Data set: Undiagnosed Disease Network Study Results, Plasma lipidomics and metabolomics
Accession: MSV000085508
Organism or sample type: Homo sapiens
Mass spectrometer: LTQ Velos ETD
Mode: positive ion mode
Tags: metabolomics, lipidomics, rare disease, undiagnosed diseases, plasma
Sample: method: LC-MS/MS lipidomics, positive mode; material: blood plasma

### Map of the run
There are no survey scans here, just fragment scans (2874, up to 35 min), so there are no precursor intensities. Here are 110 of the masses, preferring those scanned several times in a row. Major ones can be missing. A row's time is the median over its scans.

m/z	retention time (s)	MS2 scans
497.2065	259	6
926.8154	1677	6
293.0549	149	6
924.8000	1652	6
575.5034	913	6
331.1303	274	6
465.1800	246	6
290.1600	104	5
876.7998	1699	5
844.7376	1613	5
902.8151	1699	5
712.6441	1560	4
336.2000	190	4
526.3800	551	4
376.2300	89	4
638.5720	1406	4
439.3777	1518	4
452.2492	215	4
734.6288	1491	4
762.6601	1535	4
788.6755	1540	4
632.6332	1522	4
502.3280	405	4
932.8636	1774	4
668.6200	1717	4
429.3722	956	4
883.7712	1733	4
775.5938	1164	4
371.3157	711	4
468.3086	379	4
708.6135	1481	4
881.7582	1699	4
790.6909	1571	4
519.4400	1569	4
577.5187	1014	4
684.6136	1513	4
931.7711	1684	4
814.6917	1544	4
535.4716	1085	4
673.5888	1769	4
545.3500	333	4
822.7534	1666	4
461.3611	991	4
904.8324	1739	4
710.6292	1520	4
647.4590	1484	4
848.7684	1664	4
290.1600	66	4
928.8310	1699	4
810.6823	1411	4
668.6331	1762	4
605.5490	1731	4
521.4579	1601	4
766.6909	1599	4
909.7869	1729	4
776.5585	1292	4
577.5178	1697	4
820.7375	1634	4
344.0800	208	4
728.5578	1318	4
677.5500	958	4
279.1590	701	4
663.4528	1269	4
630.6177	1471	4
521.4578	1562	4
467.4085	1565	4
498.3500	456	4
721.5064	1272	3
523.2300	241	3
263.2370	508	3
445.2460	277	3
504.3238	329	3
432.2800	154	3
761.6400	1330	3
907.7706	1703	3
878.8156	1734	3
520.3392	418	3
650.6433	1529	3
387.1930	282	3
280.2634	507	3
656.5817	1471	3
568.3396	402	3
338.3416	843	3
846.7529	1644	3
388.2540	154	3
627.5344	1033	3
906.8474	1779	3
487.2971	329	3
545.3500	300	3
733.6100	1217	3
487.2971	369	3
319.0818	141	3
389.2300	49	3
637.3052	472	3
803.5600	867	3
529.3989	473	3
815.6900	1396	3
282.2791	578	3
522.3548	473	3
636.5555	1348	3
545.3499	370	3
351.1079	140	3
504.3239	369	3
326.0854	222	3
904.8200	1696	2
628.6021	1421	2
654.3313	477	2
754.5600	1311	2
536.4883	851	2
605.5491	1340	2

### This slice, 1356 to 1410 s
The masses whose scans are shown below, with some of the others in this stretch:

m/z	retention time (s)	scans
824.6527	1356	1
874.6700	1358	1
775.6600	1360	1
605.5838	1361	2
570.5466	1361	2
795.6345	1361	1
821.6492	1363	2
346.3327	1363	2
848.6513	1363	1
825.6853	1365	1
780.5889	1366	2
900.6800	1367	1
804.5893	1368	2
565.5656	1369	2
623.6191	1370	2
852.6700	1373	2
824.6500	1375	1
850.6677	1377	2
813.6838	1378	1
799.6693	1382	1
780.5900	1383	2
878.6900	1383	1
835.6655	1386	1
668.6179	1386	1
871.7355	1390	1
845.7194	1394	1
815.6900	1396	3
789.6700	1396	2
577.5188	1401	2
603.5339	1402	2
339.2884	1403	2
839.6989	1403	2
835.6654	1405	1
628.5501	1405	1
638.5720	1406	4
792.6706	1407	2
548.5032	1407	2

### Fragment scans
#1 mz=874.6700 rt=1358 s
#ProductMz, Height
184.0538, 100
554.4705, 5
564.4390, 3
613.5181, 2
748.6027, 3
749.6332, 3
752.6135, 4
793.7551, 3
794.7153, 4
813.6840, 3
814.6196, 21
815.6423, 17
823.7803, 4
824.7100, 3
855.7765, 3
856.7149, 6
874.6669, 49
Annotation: Tentative composition C52H93NO7P+. A better scan would help confirm this.

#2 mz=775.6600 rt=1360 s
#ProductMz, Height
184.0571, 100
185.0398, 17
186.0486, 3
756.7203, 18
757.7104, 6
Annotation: Tentative composition C44H90N2O6P+. The selected precursor is its M+2 isotope peak.

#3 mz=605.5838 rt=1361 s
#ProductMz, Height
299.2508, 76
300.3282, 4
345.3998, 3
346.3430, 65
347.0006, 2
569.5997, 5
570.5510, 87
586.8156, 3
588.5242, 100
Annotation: Likely inorganic or metal-containing ion. A better scan would help confirm this.

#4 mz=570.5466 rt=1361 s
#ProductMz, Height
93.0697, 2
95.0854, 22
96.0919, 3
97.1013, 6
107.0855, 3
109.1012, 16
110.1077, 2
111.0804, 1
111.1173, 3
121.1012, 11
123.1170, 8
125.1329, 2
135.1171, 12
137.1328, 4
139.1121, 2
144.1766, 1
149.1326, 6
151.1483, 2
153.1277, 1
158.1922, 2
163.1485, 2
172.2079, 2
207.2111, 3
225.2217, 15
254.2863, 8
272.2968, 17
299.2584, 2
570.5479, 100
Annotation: Fragments with one fitting formula: 135.1171 C10H15+, 123.1170 C9H15+, 121.1012 C9H13+, 109.1012 C8H13+, 95.0854 C7H11+.

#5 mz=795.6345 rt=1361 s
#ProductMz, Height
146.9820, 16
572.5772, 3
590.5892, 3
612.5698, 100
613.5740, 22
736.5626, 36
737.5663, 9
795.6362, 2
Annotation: C44H89N2NaO6P+; most likely C44H89N2O6P as [M+Na]+. No structure assigned. Likely class: Sphingolipids.

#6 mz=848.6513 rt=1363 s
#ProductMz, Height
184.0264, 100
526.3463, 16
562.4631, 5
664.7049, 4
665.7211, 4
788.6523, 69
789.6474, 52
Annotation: Tentative composition C50H91NO7P+. A better scan would help confirm this.

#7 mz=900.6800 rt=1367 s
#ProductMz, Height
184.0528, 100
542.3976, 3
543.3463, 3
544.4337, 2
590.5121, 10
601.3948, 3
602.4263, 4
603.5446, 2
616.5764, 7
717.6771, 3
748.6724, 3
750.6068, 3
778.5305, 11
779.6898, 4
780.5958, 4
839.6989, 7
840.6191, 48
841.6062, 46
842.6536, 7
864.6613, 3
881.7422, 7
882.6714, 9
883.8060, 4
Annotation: Tentative composition C54H95NO7P+. A better scan would help confirm this.

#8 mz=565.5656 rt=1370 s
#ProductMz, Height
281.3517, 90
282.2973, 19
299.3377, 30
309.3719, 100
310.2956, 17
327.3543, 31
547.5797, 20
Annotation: Composition C36H73N2O2+; not identified further. A better scan would help confirm this. Some main peaks are unassigned, so the spectrum may be mixed.

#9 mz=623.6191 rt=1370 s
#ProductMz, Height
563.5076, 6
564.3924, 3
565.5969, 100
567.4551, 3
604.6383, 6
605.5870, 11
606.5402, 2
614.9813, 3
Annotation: Likely inorganic or metal-containing ion. A better scan would help confirm this.

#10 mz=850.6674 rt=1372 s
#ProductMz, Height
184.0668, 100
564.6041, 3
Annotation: Tentative composition C50H93NO7P+. A better scan would help confirm this. Some main peaks are unassigned, so the spectrum may be mixed.

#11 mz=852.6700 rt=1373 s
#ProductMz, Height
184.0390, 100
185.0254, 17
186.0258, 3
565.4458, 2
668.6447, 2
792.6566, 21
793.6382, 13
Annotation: A weak lead: PC O-42:5, C50H92NO7P, [M+H]+. The selected precursor is its M+2 isotope peak.

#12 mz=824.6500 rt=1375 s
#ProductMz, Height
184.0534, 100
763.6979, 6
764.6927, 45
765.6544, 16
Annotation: Tentative composition C48H91NO7P+. A better scan would help confirm this.

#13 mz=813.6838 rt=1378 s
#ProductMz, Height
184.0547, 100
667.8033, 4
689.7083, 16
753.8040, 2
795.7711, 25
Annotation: Tentative composition C47H94N2O6P+. A better scan would help confirm this. Some main peaks are unassigned, so the spectrum may be mixed.

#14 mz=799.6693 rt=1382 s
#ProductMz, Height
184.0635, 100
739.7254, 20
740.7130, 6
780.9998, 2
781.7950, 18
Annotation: Probably SM 41:2;O2, C46H91N2O6P, as [M+H]+.

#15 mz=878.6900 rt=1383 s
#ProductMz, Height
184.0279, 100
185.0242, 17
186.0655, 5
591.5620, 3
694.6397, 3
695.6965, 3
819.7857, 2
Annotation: Tentative composition C52H95NO7P+. The selected precursor is its M+2 isotope peak.

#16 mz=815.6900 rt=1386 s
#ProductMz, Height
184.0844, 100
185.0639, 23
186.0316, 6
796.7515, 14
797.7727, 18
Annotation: A weak lead: SM 42:2;O2, C47H93N2O6P, [M+H]+. The selected precursor is its M+2 isotope peak.

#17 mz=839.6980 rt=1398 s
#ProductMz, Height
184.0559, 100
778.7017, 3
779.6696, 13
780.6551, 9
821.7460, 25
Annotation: Tentative composition C49H96N2O6P+. A better scan would help confirm this. Some main peaks are unassigned, so the spectrum may be mixed.

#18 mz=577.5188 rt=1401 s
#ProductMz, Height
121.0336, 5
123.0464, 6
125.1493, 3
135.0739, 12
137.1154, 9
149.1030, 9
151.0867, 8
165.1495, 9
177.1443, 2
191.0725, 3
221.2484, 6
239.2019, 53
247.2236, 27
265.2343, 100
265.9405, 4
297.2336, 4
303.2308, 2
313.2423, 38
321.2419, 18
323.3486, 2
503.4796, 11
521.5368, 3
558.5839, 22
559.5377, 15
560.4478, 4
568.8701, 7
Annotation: Composition C37H69O4+; not identified further. A better scan would help confirm this.

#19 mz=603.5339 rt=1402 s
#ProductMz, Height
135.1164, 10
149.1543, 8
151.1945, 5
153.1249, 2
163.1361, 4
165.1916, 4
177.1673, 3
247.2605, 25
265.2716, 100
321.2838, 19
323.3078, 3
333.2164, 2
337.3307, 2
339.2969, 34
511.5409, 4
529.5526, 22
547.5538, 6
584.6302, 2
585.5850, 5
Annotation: Tentative composition C39H71O4+. Some main peaks are unassigned, so the spectrum may be mixed.

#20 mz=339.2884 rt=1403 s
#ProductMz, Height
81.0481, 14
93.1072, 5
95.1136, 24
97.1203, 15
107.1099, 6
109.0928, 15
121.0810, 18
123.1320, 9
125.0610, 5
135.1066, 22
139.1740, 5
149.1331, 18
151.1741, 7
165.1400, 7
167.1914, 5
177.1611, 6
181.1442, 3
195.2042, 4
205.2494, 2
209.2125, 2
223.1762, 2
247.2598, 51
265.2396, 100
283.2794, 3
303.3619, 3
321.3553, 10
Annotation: Composition C21H39O3+; not identified further. A better scan would help confirm this. Some main peaks are unassigned, so the spectrum may be mixed.

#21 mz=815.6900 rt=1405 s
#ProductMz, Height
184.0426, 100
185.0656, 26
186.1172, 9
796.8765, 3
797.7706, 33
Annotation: Tentative composition C47H94N2O6P+. The selected precursor is its M+2 isotope peak.

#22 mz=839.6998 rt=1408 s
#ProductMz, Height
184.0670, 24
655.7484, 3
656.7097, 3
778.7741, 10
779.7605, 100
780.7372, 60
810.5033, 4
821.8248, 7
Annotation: Tentative composition C49H96N2O6P+. A better scan would help confirm this. Some main peaks are unassigned, so the spectrum may be mixed.

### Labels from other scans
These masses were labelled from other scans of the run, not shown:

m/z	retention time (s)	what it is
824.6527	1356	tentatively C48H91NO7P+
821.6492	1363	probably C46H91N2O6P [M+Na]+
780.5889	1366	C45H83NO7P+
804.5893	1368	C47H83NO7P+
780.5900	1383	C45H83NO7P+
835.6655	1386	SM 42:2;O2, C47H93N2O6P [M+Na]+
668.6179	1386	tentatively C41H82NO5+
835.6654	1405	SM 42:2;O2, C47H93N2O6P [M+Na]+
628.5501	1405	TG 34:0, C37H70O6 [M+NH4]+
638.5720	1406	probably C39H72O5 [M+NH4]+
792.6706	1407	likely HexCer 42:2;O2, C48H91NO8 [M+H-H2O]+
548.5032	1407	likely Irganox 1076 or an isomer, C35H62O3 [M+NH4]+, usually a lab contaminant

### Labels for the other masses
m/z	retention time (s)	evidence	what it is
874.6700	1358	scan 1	tentatively C52H93NO7P+
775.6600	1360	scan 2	perhaps an isotope peak of C44H90N2O6P+
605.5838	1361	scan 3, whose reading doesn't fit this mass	unknown
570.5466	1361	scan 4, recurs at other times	unknown (perhaps background, or a peak's tail)
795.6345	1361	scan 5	probably C44H89N2O6P [M+Na]+
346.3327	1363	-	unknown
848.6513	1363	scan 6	tentatively C50H91NO7P+
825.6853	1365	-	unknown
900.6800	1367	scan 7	tentatively C54H95NO7P+
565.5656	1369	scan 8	probably C36H73N2O2+ (the spectrum may be mixed)
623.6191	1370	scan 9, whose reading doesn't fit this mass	unknown
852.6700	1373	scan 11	perhaps an isotope peak of C50H93NO7P+
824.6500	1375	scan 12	tentatively C48H91NO7P+
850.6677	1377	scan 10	tentatively C50H93NO7P+ (the spectrum may be mixed)
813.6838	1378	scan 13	tentatively C47H94N2O6P+ (the spectrum may be mixed)
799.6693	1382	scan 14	likely SM 41:2;O2, C46H91N2O6P [M+H]+
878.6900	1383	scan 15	perhaps an isotope peak of C52H95NO7P+
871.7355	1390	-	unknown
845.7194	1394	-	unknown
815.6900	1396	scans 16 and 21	perhaps an isotope peak of C47H94N2O6P+
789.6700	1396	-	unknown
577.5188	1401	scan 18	probably C37H69O4+
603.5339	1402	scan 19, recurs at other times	tentatively C39H71O4+ (the spectrum may be mixed) (perhaps background, or a peak's tail)
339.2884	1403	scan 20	probably C21H39O3+ (the spectrum may be mixed)
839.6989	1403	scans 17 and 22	tentatively C49H96N2O6P+ (the spectrum may be mixed)